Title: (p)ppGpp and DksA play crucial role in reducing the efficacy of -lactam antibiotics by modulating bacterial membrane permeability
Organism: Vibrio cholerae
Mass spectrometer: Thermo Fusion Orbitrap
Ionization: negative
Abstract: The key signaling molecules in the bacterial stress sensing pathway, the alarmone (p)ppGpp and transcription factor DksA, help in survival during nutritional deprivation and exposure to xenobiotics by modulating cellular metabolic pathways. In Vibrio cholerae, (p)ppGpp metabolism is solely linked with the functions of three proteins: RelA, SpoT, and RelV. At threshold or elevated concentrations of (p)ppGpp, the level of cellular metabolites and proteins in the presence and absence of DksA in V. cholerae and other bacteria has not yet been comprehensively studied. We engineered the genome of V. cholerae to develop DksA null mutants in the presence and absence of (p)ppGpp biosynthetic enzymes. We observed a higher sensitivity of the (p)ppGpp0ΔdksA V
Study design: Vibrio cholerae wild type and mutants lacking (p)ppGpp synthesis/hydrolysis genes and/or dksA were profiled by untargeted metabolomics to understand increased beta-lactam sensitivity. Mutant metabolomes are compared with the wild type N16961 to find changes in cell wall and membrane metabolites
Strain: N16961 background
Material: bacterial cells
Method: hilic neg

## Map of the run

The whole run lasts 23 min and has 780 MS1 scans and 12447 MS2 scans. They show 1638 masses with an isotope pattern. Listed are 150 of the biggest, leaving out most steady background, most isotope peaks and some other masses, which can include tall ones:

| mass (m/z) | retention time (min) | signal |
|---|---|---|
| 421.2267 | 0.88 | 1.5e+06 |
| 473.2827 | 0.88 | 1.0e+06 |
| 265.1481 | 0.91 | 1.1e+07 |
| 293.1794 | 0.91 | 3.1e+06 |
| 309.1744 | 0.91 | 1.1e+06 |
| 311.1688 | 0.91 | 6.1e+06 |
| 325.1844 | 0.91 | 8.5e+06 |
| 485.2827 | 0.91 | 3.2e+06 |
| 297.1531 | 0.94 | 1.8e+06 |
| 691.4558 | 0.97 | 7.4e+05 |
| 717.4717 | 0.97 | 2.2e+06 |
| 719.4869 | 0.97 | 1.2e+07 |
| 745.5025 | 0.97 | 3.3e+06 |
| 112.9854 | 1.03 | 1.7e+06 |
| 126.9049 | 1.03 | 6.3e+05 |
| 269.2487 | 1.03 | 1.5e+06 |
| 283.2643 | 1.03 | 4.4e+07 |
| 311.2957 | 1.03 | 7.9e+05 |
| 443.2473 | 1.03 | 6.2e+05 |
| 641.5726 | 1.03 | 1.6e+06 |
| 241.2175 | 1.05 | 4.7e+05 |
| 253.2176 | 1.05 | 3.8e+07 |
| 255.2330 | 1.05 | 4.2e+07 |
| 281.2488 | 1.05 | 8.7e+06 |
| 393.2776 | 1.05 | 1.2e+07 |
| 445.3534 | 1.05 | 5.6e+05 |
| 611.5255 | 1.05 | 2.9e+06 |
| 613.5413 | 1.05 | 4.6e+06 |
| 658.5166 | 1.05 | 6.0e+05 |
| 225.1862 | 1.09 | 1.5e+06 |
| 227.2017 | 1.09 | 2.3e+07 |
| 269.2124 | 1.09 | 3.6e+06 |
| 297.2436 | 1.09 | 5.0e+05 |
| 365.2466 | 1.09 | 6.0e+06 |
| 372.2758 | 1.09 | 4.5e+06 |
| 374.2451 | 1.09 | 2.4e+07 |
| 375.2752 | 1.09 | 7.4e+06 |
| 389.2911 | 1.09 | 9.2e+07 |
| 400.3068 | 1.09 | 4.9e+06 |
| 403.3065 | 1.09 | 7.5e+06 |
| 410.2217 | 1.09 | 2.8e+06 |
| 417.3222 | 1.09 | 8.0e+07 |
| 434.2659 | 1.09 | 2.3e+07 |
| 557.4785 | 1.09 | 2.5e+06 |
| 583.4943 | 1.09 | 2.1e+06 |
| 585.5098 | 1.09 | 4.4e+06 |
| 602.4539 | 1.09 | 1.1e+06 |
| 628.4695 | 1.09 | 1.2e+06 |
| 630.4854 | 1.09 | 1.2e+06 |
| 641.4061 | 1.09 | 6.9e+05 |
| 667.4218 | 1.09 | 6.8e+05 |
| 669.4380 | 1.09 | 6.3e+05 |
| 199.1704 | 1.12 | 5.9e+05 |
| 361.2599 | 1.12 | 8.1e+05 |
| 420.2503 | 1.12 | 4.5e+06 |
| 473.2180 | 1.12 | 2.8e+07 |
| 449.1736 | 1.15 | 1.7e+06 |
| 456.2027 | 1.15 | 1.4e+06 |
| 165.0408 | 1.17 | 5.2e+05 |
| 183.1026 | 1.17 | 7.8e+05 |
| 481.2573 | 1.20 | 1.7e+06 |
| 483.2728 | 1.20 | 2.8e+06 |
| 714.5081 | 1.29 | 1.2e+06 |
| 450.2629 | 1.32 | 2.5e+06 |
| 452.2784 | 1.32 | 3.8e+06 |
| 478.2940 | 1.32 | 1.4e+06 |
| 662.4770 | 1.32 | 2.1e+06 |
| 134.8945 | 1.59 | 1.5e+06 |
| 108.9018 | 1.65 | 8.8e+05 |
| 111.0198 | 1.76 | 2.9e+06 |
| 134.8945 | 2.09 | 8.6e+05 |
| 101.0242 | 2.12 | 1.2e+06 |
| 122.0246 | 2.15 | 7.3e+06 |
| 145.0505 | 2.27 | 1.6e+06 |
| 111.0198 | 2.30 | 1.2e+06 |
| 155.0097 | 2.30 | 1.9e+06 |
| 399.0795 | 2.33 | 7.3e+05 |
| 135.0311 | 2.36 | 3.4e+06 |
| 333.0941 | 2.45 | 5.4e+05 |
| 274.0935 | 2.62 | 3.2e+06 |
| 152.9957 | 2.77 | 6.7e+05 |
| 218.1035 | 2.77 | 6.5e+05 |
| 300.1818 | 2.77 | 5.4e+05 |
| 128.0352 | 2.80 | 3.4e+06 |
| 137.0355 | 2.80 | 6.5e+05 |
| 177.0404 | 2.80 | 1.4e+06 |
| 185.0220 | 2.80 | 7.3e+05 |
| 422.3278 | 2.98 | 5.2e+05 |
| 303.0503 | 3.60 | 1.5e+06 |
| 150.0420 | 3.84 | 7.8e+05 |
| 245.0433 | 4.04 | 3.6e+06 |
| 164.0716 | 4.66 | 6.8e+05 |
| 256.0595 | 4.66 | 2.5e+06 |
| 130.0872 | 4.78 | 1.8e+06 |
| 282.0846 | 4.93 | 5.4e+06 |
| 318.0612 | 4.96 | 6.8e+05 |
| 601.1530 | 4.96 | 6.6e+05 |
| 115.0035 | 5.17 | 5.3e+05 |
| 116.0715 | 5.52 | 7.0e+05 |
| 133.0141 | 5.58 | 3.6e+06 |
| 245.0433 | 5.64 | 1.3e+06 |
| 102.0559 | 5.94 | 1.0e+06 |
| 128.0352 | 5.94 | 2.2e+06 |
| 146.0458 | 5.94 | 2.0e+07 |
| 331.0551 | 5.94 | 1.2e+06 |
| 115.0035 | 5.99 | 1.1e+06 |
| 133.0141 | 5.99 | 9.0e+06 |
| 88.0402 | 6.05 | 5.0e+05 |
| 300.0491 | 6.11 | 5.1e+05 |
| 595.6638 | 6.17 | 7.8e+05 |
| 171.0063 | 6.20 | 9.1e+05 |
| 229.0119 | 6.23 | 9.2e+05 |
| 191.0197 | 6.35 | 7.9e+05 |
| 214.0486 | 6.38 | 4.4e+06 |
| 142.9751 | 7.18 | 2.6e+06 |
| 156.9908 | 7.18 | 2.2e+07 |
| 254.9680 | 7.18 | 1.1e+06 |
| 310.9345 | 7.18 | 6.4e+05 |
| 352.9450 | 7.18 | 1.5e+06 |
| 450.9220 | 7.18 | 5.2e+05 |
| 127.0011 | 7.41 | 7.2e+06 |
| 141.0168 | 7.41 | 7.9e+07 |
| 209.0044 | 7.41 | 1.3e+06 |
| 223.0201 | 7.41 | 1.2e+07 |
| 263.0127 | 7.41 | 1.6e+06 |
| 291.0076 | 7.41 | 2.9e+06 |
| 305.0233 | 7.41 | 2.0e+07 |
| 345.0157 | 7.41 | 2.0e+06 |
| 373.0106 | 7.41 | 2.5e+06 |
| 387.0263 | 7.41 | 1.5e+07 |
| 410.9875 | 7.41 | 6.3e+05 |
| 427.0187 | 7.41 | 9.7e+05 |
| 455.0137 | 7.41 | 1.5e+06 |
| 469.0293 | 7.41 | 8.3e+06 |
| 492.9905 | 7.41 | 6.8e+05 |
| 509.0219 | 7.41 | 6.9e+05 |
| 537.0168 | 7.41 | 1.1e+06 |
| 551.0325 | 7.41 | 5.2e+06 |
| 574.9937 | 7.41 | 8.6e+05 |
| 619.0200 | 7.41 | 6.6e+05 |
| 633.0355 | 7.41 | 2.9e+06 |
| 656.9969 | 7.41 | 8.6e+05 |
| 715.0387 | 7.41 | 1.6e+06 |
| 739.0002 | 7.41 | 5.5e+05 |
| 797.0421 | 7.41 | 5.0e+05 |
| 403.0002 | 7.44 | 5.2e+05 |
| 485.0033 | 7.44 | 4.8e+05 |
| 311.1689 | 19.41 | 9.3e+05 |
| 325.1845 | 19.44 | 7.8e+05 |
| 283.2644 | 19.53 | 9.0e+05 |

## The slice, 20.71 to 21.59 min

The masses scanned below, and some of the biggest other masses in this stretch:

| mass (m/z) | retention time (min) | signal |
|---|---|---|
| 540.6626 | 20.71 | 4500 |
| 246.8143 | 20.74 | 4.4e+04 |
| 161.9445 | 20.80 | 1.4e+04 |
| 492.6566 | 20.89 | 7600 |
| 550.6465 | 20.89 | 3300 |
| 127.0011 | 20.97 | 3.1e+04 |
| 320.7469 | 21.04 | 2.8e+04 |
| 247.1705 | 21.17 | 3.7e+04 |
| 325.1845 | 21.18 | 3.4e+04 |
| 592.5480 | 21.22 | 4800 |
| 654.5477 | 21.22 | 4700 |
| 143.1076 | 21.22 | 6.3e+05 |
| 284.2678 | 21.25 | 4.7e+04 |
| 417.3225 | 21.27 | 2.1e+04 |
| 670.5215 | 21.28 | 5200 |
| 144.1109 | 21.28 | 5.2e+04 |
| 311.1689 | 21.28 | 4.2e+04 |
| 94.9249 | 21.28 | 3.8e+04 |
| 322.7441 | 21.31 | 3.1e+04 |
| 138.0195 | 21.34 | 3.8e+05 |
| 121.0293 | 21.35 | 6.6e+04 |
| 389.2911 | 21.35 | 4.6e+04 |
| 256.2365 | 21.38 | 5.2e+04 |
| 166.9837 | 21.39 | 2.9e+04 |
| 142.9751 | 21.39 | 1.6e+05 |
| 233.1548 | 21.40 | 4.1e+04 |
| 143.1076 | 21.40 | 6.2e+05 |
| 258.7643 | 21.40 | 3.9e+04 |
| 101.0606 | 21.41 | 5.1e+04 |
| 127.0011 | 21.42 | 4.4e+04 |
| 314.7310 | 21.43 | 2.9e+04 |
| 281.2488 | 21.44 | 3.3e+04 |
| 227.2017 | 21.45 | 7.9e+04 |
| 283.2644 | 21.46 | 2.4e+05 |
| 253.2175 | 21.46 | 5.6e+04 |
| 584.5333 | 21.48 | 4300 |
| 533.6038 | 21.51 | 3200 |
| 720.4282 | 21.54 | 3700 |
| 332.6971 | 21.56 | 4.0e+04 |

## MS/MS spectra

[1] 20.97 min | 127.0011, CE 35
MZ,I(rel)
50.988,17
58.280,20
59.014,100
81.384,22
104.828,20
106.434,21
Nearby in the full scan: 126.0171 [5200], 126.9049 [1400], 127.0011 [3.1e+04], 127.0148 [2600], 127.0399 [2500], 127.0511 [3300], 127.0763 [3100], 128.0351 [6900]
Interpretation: Best ion formula, uncertain: C3H2F3O2-. This scan alone may not settle the call. Some main peaks are unassigned, so the spectrum may be mixed.

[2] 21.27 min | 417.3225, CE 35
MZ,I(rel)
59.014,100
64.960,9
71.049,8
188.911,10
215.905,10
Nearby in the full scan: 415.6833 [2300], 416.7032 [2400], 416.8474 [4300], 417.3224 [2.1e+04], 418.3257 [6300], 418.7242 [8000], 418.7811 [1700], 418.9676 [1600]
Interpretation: Best ion formula, uncertain: C23H45O6-.
Peak assignments: 59.014 = C2H3O2-

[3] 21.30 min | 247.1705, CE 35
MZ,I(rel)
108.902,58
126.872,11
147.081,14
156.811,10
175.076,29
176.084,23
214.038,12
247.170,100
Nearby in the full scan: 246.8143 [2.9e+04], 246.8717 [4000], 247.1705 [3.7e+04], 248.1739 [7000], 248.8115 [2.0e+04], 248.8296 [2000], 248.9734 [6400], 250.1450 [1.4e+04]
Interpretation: Best ion formula, uncertain: C16H23O2-.

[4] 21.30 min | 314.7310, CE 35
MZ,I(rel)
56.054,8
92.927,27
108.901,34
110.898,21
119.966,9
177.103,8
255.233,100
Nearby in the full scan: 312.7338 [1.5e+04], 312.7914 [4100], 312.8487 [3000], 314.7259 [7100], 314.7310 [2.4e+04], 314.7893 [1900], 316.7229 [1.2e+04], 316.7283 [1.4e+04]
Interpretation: Reads as inorganic or metal-containing ion.

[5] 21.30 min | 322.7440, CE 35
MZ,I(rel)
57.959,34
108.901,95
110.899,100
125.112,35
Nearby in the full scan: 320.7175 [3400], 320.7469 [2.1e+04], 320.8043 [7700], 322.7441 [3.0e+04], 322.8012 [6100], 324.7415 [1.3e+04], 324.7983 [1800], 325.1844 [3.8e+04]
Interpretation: Reads as inorganic or metal-containing ion.

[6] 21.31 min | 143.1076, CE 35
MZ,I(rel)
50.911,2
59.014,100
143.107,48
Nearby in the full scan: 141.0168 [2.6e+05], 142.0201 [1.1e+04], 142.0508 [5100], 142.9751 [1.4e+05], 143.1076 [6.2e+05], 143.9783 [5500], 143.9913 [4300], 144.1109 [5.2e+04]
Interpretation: C8H15O2-; most likely C8H16O2 as [M-H]-. No structure assigned.
Peak assignments: 59.014 = C2H3O2- (C6H12 lost); 143.107 = C8H15O2- (precursor)
Ranked candidates for C8H16O2 [M-H]-: Hexyl acetate, CCCCCCOC(C)=O, p=0.25; something else, p=0.75

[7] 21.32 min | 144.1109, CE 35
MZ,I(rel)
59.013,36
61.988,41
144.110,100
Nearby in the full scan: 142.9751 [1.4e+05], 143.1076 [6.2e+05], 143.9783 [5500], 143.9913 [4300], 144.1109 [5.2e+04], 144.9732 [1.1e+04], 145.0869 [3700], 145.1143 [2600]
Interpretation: Best ion formula, uncertain: C8H15O2-. The selected precursor is its M+1 isotope peak.

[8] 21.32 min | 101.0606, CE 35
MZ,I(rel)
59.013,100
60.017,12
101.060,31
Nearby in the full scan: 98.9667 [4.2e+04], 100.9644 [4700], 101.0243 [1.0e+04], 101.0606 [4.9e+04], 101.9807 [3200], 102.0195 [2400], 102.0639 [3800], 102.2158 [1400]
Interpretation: C5H9O2-; most likely C5H10O2 as [M-H]-. No structure assigned.
Peak assignments: 59.013 = C2H3O2- (C3H6 lost); 101.060 = C5H9O2- (precursor)
Ranked candidates for C5H10O2 [M-H]-: Propyl acetate, CCCOC(C)=O, p=0.14; Isopropyl acetate, CC(=O)OC(C)C, p=0.11; something else, p=0.75

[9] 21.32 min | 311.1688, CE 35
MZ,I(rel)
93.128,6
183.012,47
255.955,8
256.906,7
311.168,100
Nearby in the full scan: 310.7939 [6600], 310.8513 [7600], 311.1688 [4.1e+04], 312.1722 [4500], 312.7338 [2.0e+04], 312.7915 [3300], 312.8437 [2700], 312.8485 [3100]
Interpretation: [M-H]- of C17H28O3S; probably C11-LAS, CCCCCCC(CCCC)c1ccc(S(=O)(=O)O)cc1 or a near isomer.
Peak assignments: 183.012 = C8H7O3S-; 311.168 = C17H27O3S- (precursor)
Ranked candidates for C17H28O3S [M-H]-: C11-LAS, CCCCCCC(CCCC)c1ccc(S(=O)(=O)O)cc1, p=0.28; 4-undecan-3-ylbenzenesulfonic acid, CCCCCCCCC(CC)c1ccc(S(=O)(=O)O)cc1, p=0.11; 4-undecylbenzenesulfonic acid, CCCCCCCCCCCc1ccc(S(=O)(=O)O)cc1, p=0.04; something else, p=0.57

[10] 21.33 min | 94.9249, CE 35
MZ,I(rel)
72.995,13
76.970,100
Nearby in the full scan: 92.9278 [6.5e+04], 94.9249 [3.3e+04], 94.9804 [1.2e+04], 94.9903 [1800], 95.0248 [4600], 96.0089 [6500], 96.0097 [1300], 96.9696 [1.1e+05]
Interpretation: Reads as inorganic or metal-containing ion. This scan alone may not settle the call.

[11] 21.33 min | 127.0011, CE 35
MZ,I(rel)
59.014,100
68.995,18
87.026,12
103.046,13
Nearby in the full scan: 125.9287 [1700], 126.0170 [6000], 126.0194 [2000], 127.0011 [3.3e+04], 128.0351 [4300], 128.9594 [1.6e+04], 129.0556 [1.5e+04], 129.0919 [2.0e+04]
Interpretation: Best ion formula, uncertain: C3H2F3O2-. Some main peaks are unassigned, so the spectrum may be mixed.

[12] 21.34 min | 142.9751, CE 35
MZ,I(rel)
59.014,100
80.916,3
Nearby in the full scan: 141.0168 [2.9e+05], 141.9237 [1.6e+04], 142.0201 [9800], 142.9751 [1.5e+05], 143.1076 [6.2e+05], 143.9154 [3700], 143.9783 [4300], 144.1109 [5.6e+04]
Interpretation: Best ion formula, uncertain: C2H4ClO5-. Another ion of the same compound would help confirm this. The spectrum may be mixed.

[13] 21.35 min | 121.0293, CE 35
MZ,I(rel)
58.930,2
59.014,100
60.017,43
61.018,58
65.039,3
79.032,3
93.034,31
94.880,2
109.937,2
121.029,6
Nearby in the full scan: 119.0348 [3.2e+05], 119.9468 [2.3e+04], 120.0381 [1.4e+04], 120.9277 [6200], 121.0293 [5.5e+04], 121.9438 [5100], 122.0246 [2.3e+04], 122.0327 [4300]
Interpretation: C7H5O2-; most likely C7H6O2 as [M-H]-. No structure assigned.

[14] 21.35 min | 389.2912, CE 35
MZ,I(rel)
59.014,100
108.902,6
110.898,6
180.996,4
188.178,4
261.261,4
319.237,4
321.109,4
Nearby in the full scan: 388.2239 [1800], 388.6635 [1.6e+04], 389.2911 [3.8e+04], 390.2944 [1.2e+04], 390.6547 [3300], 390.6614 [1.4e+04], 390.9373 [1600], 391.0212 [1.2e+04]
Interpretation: Best ion formula, uncertain: C21H41O6-.
Peak assignments: 59.014 = C2H3O2-

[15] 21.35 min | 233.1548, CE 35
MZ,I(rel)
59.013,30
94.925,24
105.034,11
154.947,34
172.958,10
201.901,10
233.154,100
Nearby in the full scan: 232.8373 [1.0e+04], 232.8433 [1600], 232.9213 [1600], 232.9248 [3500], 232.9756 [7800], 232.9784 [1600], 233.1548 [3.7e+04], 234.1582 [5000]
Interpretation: The ion is C15H21O2-. This scan alone may not settle the call.

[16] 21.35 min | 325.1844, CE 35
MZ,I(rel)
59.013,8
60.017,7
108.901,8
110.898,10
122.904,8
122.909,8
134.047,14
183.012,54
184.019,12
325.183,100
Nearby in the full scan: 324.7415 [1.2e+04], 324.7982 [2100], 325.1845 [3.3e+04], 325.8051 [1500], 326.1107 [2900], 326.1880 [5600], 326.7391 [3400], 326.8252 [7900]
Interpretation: C18H29O3S-; most likely C18H30O3S as [M-H]-. No structure assigned. Class: Benzene and substituted derivatives. This scan alone may not settle the call.
Peak assignments: 59.013 = C2H3O2-; 183.012 = C8H7O3S-; 184.019 = C8H8O3S-•; 325.183 = C18H29O3S- (precursor)

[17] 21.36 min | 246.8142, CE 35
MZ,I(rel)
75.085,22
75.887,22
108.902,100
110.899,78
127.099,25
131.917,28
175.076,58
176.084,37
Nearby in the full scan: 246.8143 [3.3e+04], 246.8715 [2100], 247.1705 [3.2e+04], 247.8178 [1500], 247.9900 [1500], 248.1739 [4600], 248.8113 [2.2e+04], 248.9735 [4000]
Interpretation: Reads as inorganic or metal-containing ion. This scan alone may not settle the call. The spectrum may be mixed.

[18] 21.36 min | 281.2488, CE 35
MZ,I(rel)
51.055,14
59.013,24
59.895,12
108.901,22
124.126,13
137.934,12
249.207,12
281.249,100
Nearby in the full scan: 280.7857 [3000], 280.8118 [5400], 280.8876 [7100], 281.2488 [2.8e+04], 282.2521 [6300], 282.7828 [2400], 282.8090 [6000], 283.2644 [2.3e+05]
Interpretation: Best ion formula, uncertain: C18H33O2-.

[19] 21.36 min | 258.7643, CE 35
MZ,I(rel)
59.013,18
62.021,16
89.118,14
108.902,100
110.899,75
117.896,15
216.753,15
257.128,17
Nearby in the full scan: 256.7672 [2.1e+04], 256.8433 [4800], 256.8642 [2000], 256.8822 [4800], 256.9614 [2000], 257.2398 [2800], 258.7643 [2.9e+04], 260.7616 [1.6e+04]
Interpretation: Reads as inorganic or metal-containing ion.

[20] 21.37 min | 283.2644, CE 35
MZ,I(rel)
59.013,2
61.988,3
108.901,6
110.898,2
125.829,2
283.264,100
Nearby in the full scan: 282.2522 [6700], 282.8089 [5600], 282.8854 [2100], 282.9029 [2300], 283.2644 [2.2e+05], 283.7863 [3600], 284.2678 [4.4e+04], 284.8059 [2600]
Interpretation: Best ion formula, uncertain: C18H35O2-.

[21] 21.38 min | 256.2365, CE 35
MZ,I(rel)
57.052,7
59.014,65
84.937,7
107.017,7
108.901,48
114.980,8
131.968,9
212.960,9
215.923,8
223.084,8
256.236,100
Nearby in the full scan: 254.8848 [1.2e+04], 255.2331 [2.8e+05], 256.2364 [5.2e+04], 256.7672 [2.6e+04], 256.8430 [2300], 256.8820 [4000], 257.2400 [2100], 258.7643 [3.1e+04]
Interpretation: The ion is C16H31O2-. The selected precursor is its M+1 isotope peak.

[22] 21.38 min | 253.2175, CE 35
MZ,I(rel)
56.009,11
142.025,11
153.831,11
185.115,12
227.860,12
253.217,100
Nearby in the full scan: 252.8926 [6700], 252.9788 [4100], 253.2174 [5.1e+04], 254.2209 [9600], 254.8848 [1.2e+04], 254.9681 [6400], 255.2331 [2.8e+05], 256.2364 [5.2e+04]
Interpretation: Best ion formula, uncertain: C16H29O2-.

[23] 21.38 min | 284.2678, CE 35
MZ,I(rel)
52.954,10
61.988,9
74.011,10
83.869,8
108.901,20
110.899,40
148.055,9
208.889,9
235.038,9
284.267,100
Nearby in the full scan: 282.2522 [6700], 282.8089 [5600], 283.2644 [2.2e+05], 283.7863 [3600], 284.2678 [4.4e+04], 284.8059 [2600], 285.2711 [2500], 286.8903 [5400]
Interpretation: Best ion formula, uncertain: C18H35O2-. The selected precursor is its M+1 isotope peak.

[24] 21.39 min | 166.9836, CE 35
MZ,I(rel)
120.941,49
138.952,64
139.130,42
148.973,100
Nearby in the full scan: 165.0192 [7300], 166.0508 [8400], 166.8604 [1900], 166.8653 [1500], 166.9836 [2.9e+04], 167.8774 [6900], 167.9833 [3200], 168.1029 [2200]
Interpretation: Reads as inorganic or metal-containing ion.

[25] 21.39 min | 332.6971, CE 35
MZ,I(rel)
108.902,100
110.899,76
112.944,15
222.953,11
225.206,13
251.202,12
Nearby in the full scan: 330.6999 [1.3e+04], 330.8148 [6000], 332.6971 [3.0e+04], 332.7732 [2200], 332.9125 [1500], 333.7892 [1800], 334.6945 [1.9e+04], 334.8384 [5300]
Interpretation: Reads as inorganic or metal-containing ion.

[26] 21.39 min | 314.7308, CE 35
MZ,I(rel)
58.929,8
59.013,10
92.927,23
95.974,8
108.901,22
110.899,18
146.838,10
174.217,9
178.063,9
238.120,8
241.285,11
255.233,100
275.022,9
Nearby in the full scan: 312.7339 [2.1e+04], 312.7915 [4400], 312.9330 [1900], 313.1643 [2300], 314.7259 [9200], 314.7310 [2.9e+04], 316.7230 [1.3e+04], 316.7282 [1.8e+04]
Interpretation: Reads as inorganic or metal-containing ion.

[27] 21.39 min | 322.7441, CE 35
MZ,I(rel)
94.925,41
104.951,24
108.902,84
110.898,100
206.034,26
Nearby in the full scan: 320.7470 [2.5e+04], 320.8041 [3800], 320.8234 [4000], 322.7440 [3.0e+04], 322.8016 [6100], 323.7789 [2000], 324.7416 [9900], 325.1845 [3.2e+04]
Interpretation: Reads as inorganic or metal-containing ion.

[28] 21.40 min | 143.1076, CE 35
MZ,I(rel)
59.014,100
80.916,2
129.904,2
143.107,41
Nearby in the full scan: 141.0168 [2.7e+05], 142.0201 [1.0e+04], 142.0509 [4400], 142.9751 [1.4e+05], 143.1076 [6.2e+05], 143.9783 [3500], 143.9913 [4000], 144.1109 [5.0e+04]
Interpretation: C8H15O2-; most likely C8H16O2 as [M-H]-. No structure assigned.
Peak assignments: 59.014 = C2H3O2- (C6H12 lost); 143.107 = C8H15O2- (precursor)
Ranked candidates for C8H16O2 [M-H]-: octanoate, CCCCCCCC(=O)O, p=0.09; Hexyl acetate, CCCCCCOC(C)=O, p=0.06; 3,3-dimethylhexanoic acid, CCCC(C)(C)CC(=O)O, p=0.03; oct-4-ene-1,2-diol, CCCC=CCC(O)CO, p=0.03; 3,5-dimethylhexanoic acid, CC(C)CC(C)CC(=O)O, p=0.03; something else, p=0.76

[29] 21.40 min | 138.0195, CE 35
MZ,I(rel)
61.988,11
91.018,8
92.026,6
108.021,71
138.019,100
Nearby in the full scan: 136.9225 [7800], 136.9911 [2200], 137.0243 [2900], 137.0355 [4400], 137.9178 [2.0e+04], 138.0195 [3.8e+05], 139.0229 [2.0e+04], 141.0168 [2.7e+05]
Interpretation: The ion is C6H4NO3-.

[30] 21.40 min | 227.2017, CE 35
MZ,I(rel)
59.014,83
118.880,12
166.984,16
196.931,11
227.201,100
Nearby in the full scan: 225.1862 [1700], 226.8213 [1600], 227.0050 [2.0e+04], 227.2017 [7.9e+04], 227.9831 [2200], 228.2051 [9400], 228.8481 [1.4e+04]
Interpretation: C14H27O2-; most likely C14H28O2 as [M-H]-. No structure assigned.
Peak assignments: 59.014 = C2H3O2-; 227.201 = C14H27O2- (precursor)
Ranked candidates for C14H28O2 [M-H]-: Dodecyl acetate, CCCCCCCCCCCCOC(C)=O, p=0.25; dodecan-6-yl acetate, CCCCCCC(CCCCC)OC(C)=O, p=0.04; something else, p=0.71

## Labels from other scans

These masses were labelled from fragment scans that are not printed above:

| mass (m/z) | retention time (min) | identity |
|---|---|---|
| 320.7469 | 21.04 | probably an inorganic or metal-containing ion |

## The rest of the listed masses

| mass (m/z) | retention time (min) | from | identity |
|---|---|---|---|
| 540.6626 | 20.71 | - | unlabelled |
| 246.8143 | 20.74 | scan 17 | probably an inorganic or metal-containing ion |
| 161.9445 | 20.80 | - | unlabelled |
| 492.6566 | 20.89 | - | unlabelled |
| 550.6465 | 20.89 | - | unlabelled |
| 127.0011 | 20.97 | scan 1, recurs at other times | tentatively C3H2F3O2- (the spectrum may be mixed) (perhaps background, or a peak's tail) |
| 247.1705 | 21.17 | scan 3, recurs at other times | tentatively C16H23O2- (perhaps background, or a peak's tail) |
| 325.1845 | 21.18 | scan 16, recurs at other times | probably C18H30O3S [M-H]- (perhaps background, or a peak's tail) |
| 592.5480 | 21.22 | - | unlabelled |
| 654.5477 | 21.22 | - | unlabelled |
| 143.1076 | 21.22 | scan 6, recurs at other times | probably C8H16O2 [M-H]- (perhaps background, or a peak's tail) |
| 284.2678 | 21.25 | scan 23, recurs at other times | perhaps an isotope peak of C18H35O2- (perhaps background, or a peak's tail) |
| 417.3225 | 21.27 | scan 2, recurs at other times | tentatively C23H45O6- (perhaps background, or a peak's tail) |
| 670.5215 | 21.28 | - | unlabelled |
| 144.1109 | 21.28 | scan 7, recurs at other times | perhaps an isotope peak of C8H15O2- (perhaps background, or a peak's tail) |
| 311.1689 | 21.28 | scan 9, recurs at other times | likely C11-LAS or an isomer, C17H28O3S [M-H]-, usually a lab contaminant (perhaps background, or a peak's tail) |
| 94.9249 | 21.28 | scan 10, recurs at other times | probably an inorganic or metal-containing ion (perhaps background, or a peak's tail) |
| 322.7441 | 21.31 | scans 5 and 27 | probably an inorganic or metal-containing ion |
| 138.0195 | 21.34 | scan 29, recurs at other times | probably C6H4NO3- (perhaps background, or a peak's tail) |
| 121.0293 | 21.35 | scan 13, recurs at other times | probably C7H6O2 [M-H]- (perhaps background, or a peak's tail) |
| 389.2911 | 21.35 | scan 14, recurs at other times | tentatively C21H41O6- (perhaps background, or a peak's tail) |
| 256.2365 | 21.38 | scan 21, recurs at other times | perhaps an isotope peak of C16H31O2- (perhaps background, or a peak's tail) |
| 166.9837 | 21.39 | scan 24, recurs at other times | probably an inorganic or metal-containing ion (perhaps background, or a peak's tail) |
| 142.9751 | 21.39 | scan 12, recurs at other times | tentatively C2H4ClO5- (the spectrum may be mixed) (perhaps background, or a peak's tail) |
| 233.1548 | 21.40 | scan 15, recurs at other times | probably C15H21O2- (perhaps background, or a peak's tail) |
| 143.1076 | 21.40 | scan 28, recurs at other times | probably C8H16O2 [M-H]- (perhaps background, or a peak's tail) |
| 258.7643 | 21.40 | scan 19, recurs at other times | probably an inorganic or metal-containing ion (perhaps background, or a peak's tail) |
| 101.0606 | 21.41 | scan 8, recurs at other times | probably C5H10O2 [M-H]- (perhaps background, or a peak's tail) |
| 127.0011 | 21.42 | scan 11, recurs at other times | tentatively C3H2F3O2- (the spectrum may be mixed) (perhaps background, or a peak's tail) |
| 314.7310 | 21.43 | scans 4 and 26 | probably an inorganic or metal-containing ion |
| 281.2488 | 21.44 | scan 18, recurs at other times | tentatively C18H33O2- (perhaps background, or a peak's tail) |
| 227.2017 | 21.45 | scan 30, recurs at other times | probably C14H28O2 [M-H]- (perhaps background, or a peak's tail) |
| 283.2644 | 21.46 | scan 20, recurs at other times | tentatively C18H35O2- (perhaps background, or a peak's tail) |
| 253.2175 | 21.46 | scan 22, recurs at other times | tentatively C16H29O2- (perhaps background, or a peak's tail) |
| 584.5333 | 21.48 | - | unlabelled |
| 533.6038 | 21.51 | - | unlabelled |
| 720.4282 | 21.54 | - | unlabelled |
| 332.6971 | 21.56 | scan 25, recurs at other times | probably an inorganic or metal-containing ion (perhaps background, or a peak's tail) |